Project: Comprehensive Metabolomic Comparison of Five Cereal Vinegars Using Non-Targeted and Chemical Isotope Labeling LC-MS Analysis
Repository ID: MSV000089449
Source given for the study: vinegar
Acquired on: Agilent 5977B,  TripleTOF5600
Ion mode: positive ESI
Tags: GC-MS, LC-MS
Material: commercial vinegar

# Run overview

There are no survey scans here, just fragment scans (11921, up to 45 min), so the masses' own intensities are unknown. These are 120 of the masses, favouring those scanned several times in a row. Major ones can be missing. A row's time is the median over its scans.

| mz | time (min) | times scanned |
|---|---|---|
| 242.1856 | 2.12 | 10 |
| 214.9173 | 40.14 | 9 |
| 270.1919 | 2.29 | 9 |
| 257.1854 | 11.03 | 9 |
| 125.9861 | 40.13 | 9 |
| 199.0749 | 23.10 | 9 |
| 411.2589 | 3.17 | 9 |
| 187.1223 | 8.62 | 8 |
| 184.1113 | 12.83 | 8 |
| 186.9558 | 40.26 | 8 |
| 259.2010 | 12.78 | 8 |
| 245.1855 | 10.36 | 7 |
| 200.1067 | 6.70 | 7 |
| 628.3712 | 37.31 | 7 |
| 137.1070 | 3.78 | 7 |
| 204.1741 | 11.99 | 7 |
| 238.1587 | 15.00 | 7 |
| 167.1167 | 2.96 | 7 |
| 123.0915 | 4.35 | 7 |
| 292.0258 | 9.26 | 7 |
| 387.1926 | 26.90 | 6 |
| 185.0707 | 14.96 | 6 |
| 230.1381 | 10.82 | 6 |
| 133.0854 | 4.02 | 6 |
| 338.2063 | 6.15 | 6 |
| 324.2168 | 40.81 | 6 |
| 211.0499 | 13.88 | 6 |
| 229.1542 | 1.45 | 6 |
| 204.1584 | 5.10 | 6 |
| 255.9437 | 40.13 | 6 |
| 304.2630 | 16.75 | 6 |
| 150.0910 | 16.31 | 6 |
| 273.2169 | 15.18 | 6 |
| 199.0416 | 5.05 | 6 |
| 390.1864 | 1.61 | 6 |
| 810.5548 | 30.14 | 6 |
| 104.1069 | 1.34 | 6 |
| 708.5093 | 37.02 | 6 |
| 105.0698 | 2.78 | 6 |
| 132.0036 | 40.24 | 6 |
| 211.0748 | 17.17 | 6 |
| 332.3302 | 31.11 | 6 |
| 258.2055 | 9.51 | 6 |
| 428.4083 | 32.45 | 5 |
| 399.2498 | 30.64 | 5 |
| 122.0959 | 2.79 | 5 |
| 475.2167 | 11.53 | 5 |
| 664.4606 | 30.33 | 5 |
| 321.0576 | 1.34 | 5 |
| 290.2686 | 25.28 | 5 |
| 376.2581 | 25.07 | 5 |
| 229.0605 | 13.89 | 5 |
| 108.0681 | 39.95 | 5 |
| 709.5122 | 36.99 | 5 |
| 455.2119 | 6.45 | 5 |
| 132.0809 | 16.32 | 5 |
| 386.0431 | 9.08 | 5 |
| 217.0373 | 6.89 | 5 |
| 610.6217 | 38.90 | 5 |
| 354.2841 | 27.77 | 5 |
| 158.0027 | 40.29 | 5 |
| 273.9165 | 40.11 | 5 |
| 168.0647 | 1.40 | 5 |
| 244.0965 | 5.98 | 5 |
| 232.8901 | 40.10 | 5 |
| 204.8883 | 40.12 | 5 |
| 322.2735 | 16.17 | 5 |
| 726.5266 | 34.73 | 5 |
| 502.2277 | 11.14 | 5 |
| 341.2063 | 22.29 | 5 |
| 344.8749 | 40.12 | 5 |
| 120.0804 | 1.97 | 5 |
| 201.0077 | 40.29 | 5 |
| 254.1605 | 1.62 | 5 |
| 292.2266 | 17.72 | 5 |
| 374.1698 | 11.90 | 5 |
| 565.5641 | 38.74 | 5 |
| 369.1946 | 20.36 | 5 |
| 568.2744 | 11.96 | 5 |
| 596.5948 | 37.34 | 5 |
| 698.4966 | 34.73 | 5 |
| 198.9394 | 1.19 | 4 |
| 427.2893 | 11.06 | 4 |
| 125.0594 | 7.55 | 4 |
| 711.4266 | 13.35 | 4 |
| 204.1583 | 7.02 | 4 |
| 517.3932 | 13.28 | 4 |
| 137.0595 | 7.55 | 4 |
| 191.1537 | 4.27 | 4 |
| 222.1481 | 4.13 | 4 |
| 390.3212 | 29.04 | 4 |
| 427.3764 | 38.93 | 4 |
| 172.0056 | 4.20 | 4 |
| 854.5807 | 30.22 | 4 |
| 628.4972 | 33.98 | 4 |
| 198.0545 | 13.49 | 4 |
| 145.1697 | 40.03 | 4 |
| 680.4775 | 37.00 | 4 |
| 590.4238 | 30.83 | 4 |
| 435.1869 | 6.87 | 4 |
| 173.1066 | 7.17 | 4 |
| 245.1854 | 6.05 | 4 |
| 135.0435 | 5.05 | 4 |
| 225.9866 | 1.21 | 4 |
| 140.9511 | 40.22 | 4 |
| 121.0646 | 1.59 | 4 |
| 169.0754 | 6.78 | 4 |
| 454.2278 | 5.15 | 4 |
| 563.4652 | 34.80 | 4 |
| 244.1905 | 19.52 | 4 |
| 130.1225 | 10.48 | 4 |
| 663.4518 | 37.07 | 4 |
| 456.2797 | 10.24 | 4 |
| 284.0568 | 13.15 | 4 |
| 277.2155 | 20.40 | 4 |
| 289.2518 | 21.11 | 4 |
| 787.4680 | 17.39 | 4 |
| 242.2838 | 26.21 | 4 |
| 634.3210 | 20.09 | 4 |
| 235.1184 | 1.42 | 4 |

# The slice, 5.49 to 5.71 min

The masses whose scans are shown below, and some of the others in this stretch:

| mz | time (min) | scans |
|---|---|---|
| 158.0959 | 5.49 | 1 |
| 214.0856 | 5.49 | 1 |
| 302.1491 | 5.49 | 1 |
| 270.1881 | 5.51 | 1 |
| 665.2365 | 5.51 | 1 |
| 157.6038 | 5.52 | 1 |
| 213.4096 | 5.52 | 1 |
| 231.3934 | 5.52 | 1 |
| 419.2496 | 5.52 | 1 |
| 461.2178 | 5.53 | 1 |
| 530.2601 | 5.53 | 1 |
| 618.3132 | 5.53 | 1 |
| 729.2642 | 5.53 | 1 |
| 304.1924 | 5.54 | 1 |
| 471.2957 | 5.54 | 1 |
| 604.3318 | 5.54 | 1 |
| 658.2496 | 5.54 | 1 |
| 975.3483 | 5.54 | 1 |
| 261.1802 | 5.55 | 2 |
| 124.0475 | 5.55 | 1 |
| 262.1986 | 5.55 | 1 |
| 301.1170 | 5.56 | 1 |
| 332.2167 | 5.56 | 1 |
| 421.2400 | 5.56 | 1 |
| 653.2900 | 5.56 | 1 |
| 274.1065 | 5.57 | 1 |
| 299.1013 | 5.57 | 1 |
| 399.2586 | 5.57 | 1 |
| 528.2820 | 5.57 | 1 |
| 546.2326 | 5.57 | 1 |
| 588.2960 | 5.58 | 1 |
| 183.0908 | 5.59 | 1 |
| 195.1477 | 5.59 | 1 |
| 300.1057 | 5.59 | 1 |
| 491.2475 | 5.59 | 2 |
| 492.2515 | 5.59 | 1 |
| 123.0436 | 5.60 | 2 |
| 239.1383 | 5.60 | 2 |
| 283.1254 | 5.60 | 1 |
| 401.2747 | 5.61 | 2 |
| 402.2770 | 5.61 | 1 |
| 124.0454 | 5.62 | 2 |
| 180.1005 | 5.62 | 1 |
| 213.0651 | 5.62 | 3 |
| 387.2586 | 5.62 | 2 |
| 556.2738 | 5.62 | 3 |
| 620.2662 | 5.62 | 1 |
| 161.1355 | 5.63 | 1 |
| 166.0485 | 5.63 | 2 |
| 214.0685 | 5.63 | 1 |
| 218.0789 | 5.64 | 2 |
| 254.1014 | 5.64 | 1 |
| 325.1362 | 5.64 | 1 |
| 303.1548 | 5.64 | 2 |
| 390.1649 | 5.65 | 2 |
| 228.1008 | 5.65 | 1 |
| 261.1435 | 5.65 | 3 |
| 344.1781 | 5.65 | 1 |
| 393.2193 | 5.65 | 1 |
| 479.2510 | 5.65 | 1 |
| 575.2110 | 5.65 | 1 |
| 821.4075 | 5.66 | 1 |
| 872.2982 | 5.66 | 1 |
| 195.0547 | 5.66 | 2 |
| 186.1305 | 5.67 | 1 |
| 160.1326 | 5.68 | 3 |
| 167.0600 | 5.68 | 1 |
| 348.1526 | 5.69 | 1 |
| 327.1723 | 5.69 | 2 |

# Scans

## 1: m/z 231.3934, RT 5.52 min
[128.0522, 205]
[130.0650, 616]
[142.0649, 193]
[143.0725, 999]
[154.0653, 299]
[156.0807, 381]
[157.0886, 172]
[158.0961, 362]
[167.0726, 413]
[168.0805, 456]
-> No confident formula. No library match.

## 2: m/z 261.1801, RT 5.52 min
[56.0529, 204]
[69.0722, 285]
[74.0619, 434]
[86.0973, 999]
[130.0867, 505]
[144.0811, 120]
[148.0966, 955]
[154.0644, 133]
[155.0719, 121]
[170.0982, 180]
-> C12H25N2O4+; most likely C12H24N2O4 as [M+H]+. No structure assigned. This scan alone may not settle the call. (p = 0.70).
Assigned peaks: 148.0966 C6H14NO3+ (C6H11NO lost); 144.0811 C10H10N+; 130.0867 C6H12NO2+ (C6H13NO2 lost); 86.0973 C5H12N+ (C7H13NO4 lost)

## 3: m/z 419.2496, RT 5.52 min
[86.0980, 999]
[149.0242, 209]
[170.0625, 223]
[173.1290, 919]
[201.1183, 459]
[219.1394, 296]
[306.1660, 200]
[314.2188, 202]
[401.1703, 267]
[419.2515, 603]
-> C18H35N4O7+; most likely C18H34N4O7 as [M+H]+. No structure assigned.

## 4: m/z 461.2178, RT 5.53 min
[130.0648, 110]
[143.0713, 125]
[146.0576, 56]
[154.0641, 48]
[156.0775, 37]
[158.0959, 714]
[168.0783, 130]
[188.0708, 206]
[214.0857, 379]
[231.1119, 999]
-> Ion formula C26H29N4O4+; adduct and structure open. (p = 1.00).
Assigned peaks: 231.1119 C13H15N2O2+; 214.0857 C13H12NO2+; 188.0708 C11H10NO2+; 168.0783 C9H12O3+•; 158.0959 C11H12N+; 154.0641 C11H8N+; 143.0713 C7H11O3+; 130.0648 C9H8N+

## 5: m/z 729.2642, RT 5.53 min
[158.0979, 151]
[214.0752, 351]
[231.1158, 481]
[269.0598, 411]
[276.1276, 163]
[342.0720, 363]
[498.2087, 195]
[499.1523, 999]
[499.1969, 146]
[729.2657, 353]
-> Tentative formulas, best first: C39H41N2O12+, score 0.44; C27H45N4O19+, score 0.17. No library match.

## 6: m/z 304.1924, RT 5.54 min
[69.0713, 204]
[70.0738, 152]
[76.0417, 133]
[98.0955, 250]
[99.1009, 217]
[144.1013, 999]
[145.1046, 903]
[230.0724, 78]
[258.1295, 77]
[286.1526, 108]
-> Tentative composition C14H27N2O5+. What was isolated is the M+1 isotope of that ion.

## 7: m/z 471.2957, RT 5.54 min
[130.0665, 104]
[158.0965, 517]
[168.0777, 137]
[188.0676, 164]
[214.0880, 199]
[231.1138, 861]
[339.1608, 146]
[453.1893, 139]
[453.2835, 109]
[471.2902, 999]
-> Small ions: 158.0965 C11H12N+. No confident formula. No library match.

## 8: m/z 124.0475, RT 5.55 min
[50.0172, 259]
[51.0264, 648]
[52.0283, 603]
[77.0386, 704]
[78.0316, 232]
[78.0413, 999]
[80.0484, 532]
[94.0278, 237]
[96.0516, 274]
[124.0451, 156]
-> Tentative composition C7H7O2+. What was isolated is the M+1 isotope of that ion.

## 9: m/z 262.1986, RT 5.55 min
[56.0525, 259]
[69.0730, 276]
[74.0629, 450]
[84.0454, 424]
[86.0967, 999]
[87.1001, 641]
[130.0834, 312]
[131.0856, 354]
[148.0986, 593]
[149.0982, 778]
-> No confident formula. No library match.

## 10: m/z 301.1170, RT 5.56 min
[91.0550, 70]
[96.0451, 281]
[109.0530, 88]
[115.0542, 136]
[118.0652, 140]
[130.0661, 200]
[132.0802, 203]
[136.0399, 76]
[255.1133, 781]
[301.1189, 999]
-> C16H17N2O4+; most likely C16H17N2O4 as [M]+. No structure assigned. (p = 0.87).
Chance of each structure for C16H17N2O4 [M]+: 0.20 O=C(C[n+]1cccc(O)c1)NC(Cc1ccccc1)C(=O)O (in silico); 0.80 something else
Assigned peaks: 301.1189 C16H17N2O4+ (precursor); 255.1133 C15H15N2O2+ (CH2O2 lost); 136.0399 C7H6NO2+ (C9H11NO2 lost); 132.0802 C9H10N+ (C7H7NO4 lost); 130.0661 C9H8N+ (C7H9NO4 lost); 118.0652 C8H8N+ (C8H9NO4 lost); 115.0542 C9H7+ (C7H10N2O4 lost); 109.0530 C6H7NO+•; 96.0451 C5H6NO+; 91.0550 C7H7+

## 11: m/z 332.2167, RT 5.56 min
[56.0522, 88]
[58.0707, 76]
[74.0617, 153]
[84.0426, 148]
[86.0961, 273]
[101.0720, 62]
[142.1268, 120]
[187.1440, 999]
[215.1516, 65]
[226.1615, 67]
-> Ion formula C15H30N3O5+; adduct and structure open. (p = 0.94).
Chance of each structure for C15H29N3O5 [M+H]+: 0.14 Thr-Ile-Val, CCC(C)C(NC(=O)C(N)C(C)O)C(=O)NC(C(=O)O)C(C)C; 0.09 Thr-Leu-Val, CC(C)CC(NC(=O)C(N)C(C)O)C(=O)NC(C(=O)O)C(C)C; 0.05 Leu-Thr-Val, CC(C)CC(N)C(=O)NC(C(=O)NC(C(=O)O)C(C)C)C(C)O; 0.72 something else
Assigned peaks: 187.1440 C9H19N2O2+ (C6H11NO3 lost); 101.0720 C4H9N2O+; 86.0961 C5H12N+

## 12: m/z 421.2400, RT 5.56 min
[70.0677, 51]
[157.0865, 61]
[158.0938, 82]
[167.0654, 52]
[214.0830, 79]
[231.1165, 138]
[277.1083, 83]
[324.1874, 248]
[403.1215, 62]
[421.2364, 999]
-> Small ions: 157.0865 C8H13O3+. No confident formula. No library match.

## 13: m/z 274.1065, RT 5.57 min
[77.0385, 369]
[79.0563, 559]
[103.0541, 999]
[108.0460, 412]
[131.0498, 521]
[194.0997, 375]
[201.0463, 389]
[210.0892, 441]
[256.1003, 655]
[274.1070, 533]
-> Small ions: 103.0541 C8H7+, 77.0385 C6H5+. No confident formula. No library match.

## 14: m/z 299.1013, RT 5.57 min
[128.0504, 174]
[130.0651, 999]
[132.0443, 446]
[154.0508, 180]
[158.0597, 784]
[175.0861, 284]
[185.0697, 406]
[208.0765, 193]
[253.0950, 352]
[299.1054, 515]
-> Small ions: 154.0508 C7H8NO3+, 130.0651 C9H8N+, 128.0504 C9H6N+. Commonly read as 130.0651 (indole methylene), though other structures fit. No confident formula. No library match.

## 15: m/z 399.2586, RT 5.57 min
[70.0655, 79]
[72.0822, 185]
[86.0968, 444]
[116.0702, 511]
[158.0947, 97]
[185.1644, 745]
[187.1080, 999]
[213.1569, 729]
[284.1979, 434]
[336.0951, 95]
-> C19H35N4O5+; most likely C19H34N4O5 as [M+H]+. No structure assigned. (p = 0.98). Class: Polypeptides.
Chance of each structure for C19H34N4O5 [M+H]+: 0.06 CCC(C)C(N)C(=O)NC(C(=O)NC(C)C(=O)N1CCCC1C(=O)O)C(C)C (in silico); 0.06 CC(C)CC(N)C(=O)NC(C(=O)NC(C)C(=O)N1CCCC1C(=O)O)C(C)C (in silico); 0.88 something else
Assigned peaks: 284.1979 C14H26N3O3+ (C5H9NO2 lost); 187.1080 C8H15N2O3+; 185.1644 C10H21N2O+; 116.0702 C5H10NO2+; 86.0968 C5H12N+; 70.0655 C4H8N+

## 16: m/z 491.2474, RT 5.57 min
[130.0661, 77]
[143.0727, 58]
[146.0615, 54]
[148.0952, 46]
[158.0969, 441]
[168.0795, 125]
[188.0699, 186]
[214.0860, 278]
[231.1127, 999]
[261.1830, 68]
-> Small ions: 158.0969 C11H12N+, 130.0661 C9H8N+. No confident formula. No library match.

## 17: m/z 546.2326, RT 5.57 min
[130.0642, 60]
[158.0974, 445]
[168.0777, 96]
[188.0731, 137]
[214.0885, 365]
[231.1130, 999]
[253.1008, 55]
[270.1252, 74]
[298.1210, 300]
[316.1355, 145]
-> C29H32N5O6+; most likely C29H31N5O6 as [M+H]+. No structure assigned. (p = 0.89). Class: Carboxylic acids and derivatives.
Assigned peaks: 316.1355 C21H18NO2+; 253.1008 C20H13+; 231.1130 C13H15N2O2+; 168.0777 C7H10N3O2+; 158.0974 C11H12N+; 130.0642 C9H8N+

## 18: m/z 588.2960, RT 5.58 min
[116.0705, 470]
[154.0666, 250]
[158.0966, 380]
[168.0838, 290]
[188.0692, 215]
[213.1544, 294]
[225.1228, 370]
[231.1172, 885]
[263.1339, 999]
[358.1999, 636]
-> Small ions: 158.0966 C11H12N+, 116.0705 C5H10NO2+. No confident formula. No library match.

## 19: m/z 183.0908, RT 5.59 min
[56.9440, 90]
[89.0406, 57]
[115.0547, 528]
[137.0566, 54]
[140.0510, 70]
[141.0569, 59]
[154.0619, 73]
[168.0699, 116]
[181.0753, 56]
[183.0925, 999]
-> [M+H]+ of C12H10N2; best candidate, uncertain: Harman, Cc1nccc2c1[nH]c1ccccc12. (p = 0.56).
Chance of each structure for C12H10N2 [M+H]+: 0.56 Harman, Cc1nccc2c1[nH]c1ccccc12; 0.06 Marinoquinoline A, Cc1nc2ccccc2c2cc[nH]c12; 0.04 Cc1[nH]ccc2c3ccccc3nc1-2 (in silico); 0.34 something else
Assigned peaks: 183.0925 C12H11N2+ (precursor); 141.0569 C10H7N+•; 115.0547 C9H7+ (C3H4N2 lost)

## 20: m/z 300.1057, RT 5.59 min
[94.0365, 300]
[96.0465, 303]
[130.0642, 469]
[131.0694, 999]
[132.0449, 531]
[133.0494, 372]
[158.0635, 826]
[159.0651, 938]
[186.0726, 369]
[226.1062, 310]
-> Tentative composition C16H15N2O4+. What was isolated is the M+1 isotope of that ion.

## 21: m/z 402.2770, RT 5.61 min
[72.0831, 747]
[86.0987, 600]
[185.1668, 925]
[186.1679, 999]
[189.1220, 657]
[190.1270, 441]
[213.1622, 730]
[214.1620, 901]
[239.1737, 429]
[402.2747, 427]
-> Tentative composition C19H37N4O5+. What was isolated is the M+1 isotope of that ion.

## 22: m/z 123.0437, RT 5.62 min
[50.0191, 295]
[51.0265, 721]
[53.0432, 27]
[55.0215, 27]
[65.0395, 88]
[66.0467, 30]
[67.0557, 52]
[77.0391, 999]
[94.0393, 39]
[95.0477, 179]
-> Ion formula C7H7O2+; adduct and structure open. Possibly formed in the source.

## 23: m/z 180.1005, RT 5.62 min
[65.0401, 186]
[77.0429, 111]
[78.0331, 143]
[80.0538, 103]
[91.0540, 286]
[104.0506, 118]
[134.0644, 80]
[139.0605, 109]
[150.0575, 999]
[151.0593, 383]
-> C10H14NO2+; most likely C10H13NO2 as [M+H]+. No structure assigned. Some main peaks are unassigned, so the spectrum may be mixed.

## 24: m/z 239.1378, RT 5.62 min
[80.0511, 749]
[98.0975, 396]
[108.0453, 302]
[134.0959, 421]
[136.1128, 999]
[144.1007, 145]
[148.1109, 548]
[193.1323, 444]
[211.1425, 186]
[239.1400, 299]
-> Tentative composition C12H19N2O3+. This scan alone may not settle the call. (p = 0.78).
Assigned peaks: 239.1400 C12H19N2O3+ (precursor); 193.1323 C11H17N2O+ (CH2O2 lost); 136.1128 C9H14N+ (C3H5NO3 lost); 134.0959 C9H12N+ (C3H7NO3 lost); 108.0453 C6H6NO+ (C6H13NO2 lost); 98.0975 C6H12N+ (C6H7NO3 lost)

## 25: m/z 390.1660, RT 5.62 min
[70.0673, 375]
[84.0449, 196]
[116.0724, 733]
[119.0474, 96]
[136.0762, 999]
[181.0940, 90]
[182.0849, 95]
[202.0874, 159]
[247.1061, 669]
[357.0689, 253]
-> Tentatively O=C1CCC(C(=O)NC(Cc2ccc(O)cc2)C(=O)N2CCCC2C(=O)O)N1 or a related isomer (C19H23N3O6, [M+H]+). (p = 0.52).
Chance of each structure: 0.37 O=C1CCC(C(=O)NC(Cc2ccc(O)cc2)C(=O)N2CCCC2C(=O)O)N1 as [M+H]+; 0.22 Glu-Tyr-Pro, NC(CCC(=O)O)C(=O)NC(Cc1ccc(O)cc1)C(=O)N1CCCC1C(=O)O as [M+H-H2O]+; 0.41 something else
Assigned peaks: 247.1061 C13H15N2O3+ (C6H9NO3 lost); 202.0874 C12H12NO2+ (C7H12N2O4 lost); 136.0762 C8H10NO+; 84.0449 C4H6NO+

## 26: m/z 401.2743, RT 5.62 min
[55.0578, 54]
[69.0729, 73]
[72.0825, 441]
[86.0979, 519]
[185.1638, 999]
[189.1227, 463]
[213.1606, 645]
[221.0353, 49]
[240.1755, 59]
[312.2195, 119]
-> C19H37N4O5+; most likely C19H36N4O5 as [M+H]+. No structure assigned. (p = 0.96). Class: Polypeptides.
Assigned peaks: 240.1755 C17H22N+; 213.1606 C11H21N2O2+ (C8H16N2O3 lost); 189.1227 C8H17N2O3+; 185.1638 C10H21N2O+

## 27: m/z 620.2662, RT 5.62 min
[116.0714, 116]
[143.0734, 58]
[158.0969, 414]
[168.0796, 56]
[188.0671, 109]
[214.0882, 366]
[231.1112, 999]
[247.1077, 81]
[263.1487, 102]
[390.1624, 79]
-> Small ions: 158.0969 C11H12N+, 116.0714 C5H10NO2+. No confident formula. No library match.

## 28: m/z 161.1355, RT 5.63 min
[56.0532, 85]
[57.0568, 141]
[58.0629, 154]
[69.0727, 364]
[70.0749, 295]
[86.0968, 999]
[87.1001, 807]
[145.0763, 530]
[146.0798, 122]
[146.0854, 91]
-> Tentative composition C8H18NO2+. What was isolated is the M+1 isotope of that ion.

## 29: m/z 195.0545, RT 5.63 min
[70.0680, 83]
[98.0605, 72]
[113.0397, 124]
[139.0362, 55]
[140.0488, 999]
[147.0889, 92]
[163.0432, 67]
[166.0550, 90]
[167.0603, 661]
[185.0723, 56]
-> Ion formula C12H7N2O+; adduct and structure open. This ion alone may not settle the call. (p = 0.98).
Assigned peaks: 167.0603 C11H7N2+ (CO lost); 140.0488 C10H6N+ (C2HNO lost); 113.0397 C9H5+ (C3H2N2O lost)

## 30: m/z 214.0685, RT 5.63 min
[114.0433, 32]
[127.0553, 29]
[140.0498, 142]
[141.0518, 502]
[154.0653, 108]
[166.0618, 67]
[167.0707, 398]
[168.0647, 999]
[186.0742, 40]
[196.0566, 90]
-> Ion formula C12H9N2O2+; adduct and structure open. What was isolated is the M+1 isotope of that ion.

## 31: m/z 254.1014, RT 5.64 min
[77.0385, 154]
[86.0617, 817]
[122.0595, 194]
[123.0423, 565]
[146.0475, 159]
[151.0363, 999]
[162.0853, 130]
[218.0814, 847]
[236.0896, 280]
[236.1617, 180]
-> Ion formula C12H16NO5+; adduct and structure open. This scan alone may not settle the call. Some main peaks are unassigned, so the spectrum may be mixed.

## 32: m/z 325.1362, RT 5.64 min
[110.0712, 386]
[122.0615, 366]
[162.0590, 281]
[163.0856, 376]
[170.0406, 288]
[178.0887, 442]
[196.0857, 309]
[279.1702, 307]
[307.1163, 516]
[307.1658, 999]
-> Losses from the precursor: C6H10O5 to 163.0856. No confident formula. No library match.

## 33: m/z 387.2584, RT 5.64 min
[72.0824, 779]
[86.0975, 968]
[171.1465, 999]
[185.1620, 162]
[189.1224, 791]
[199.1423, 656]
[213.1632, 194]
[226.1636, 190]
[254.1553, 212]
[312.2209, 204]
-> Small ions: 86.0975 C5H12N+. Commonly read as 86.0975 (leucine or isoleucine immonium), though other structures fit. No confident formula. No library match.

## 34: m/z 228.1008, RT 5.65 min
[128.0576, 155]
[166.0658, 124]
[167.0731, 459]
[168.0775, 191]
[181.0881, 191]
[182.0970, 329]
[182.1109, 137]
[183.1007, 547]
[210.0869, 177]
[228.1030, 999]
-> C14H14NO2+; most likely C14H13NO2 as [M+H]+. No structure assigned.

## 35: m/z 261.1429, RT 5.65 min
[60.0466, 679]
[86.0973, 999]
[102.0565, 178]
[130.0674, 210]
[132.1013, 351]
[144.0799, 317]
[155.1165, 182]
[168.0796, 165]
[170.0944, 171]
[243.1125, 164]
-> Ion formula C11H21N2O5+; adduct and structure open. This scan alone may not settle the call.

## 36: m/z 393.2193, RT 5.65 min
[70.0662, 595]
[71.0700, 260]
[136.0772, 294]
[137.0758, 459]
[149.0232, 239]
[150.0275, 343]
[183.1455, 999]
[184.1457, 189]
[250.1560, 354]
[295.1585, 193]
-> Small ions: 70.0662 C4H8N+. Commonly read as 70.0662 (proline immonium), though other structures fit. No confident formula. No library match.

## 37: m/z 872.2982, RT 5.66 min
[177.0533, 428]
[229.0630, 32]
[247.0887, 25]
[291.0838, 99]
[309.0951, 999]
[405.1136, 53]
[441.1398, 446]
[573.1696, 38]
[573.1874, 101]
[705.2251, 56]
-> C35H54NO24+; most likely C35H50O24 as [M+NH4]+. No structure assigned. (p = 0.93). Class: Cinnamic acids and derivatives.
Assigned peaks: 573.1874 C18H37O20+; 441.1398 C20H25O11+; 405.1136 C27H17O4+; 309.0951 C15H17O7+

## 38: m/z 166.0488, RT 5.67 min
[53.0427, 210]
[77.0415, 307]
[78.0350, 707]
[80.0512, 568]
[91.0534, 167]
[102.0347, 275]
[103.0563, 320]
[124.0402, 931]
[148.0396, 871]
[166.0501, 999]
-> Losses from the precursor: H2O to 148.0396. Tentative formulas, best first: C8H8NO3+, score 0.93. Top candidate: [M+H]+ of C8H7NO3. If C8H8NO3+: peaks explained: 148.0396 C8H6NO2+, 124.0402 C6H6NO2+, 102.0347 C7H4N+, 91.0534 C7H7+, 78.0350 C5H4N+. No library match.

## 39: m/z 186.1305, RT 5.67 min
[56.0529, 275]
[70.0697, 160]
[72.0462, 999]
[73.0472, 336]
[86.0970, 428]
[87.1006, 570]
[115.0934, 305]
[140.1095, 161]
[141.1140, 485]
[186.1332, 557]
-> Tentative composition C9H17N2O2+. What was isolated is the M+1 isotope of that ion.

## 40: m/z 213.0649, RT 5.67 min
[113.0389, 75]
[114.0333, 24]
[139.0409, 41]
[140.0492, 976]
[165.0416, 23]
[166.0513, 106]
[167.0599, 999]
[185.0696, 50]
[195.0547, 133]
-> C12H9N2O2+; most likely C12H8N2O2 as [M+H]+. No structure assigned. (p = 0.99).
Assigned peaks: 195.0547 C12H7N2O+ (H2O lost); 167.0599 C11H7N2+ (CH2O2 lost); 140.0492 C10H6N+ (C2H3NO2 lost); 113.0389 C9H5+ (C3H4N2O2 lost)

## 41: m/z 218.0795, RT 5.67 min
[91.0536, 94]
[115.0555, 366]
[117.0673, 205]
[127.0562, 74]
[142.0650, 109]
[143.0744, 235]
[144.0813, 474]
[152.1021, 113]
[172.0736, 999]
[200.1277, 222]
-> Small ions: 142.0650 C10H8N+. No confident formula. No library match.

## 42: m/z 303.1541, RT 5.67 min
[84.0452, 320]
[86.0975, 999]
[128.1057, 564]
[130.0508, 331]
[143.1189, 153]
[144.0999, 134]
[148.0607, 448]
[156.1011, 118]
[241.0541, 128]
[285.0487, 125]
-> C13H23N2O6+; most likely C13H22N2O6 as [M+H]+. No structure assigned. (p = 0.94).
Assigned peaks: 156.1011 C8H14NO2+ (C5H9NO4 lost); 148.0607 C5H10NO4+ (C8H13NO2 lost); 143.1189 C7H15N2O+ (C6H8O5 lost); 130.0508 C5H8NO3+ (C8H15NO3 lost); 86.0975 C5H12N+; 84.0452 C4H6NO+

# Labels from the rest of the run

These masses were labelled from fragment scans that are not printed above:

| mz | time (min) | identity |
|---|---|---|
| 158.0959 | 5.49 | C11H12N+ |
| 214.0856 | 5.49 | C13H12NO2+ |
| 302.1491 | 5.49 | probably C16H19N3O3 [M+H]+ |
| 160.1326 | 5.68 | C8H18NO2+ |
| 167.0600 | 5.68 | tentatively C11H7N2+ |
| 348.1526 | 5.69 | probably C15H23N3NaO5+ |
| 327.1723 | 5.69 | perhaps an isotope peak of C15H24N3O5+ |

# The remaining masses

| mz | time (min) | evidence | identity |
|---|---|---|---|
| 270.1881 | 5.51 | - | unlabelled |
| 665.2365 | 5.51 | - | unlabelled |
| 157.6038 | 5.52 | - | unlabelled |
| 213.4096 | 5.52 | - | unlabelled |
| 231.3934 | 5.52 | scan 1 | unlabelled |
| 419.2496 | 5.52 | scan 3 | probably C18H34N4O7 [M+H]+ |
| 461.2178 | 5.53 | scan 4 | C26H29N4O4+ |
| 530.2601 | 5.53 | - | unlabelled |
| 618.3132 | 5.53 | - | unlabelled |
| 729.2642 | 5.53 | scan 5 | unlabelled |
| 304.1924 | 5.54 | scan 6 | perhaps an isotope peak of C14H27N2O5+ |
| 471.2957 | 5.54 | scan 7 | unlabelled |
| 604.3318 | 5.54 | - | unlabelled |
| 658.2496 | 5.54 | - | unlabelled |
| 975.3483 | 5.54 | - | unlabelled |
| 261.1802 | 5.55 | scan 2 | probably C12H24N2O4 [M+H]+ |
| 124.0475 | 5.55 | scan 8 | perhaps an isotope peak of C7H7O2+ |
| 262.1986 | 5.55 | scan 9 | unlabelled |
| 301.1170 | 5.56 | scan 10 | probably C16H17N2O4 [M]+ |
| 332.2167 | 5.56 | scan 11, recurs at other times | C15H30N3O5+ (perhaps background, or a peak's tail) |
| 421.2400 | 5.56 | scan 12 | unlabelled |
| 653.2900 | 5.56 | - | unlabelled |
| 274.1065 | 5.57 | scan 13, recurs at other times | unlabelled (perhaps background, or a peak's tail) |
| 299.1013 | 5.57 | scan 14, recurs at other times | unlabelled (perhaps background, or a peak's tail) |
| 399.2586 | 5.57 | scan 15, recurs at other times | probably C19H34N4O5 [M+H]+ (perhaps background, or a peak's tail) |
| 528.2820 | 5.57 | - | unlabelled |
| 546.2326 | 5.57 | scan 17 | probably C29H31N5O6 [M+H]+ |
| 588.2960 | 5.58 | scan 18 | unlabelled |
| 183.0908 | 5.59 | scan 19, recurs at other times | tentatively Harman, C12H10N2 [M+H]+ (perhaps background, or a peak's tail) |
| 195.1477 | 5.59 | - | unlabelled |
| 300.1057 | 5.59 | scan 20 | perhaps an isotope peak of C16H15N2O4+ |
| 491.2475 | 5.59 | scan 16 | unlabelled |
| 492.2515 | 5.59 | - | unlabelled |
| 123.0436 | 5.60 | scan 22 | probably C7H7O2+ |
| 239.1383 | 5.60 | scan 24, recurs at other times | tentatively C12H19N2O3+ (perhaps background, or a peak's tail) |
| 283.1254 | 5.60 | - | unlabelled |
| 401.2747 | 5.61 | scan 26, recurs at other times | probably C19H36N4O5 [M+H]+ (perhaps background, or a peak's tail) |
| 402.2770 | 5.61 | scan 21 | perhaps an isotope peak of C19H37N4O5+ |
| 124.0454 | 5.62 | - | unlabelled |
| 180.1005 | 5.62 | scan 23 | probably C10H13NO2 [M+H]+ (the spectrum may be mixed) |
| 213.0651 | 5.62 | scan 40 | probably C12H8N2O2 [M+H]+ |
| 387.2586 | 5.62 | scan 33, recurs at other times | unlabelled (perhaps background, or a peak's tail) |
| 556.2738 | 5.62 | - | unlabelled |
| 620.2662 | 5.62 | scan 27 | unlabelled |
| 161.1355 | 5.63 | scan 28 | perhaps an isotope peak of C8H18NO2+ |
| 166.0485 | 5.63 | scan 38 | unlabelled |
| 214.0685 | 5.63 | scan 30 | perhaps an isotope peak of C12H9N2O2+ |
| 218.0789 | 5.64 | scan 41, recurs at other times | unlabelled (perhaps background, or a peak's tail) |
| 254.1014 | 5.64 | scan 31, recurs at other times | probably C12H16NO5+ (the spectrum may be mixed) (perhaps background, or a peak's tail) |
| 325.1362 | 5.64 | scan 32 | unlabelled |
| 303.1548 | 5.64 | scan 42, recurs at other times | probably C13H22N2O6 [M+H]+ (perhaps background, or a peak's tail) |
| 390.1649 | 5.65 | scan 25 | tentatively O=C1CCC(C(=O)NC(Cc2ccc(O)cc2)C(=O)N2CCCC2C(=O)O)N1 or an isomer, C19H23N3O6 [M+H]+ |
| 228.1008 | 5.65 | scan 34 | probably C14H13NO2 [M+H]+ |
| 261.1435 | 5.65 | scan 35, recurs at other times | probably C11H21N2O5+ (perhaps background, or a peak's tail) |
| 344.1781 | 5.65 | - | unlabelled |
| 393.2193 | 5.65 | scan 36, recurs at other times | unlabelled (perhaps background, or a peak's tail) |
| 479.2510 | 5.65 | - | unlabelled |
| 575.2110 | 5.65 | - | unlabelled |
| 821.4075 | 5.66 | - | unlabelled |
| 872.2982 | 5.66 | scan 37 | probably C35H50O24 [M+NH4]+ |
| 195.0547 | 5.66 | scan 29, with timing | probably [M+H-H2O]+ of the molecule that gives 213.0651 (C12H8N2O2) |
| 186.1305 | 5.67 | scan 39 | perhaps an isotope peak of C9H17N2O2+ |

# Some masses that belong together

- At 5.62 min, 2 masses probably come from one molecule, C12H8N2O2: 213.0651 [M+H]+ and 195.0547 [M+H-H2O]+.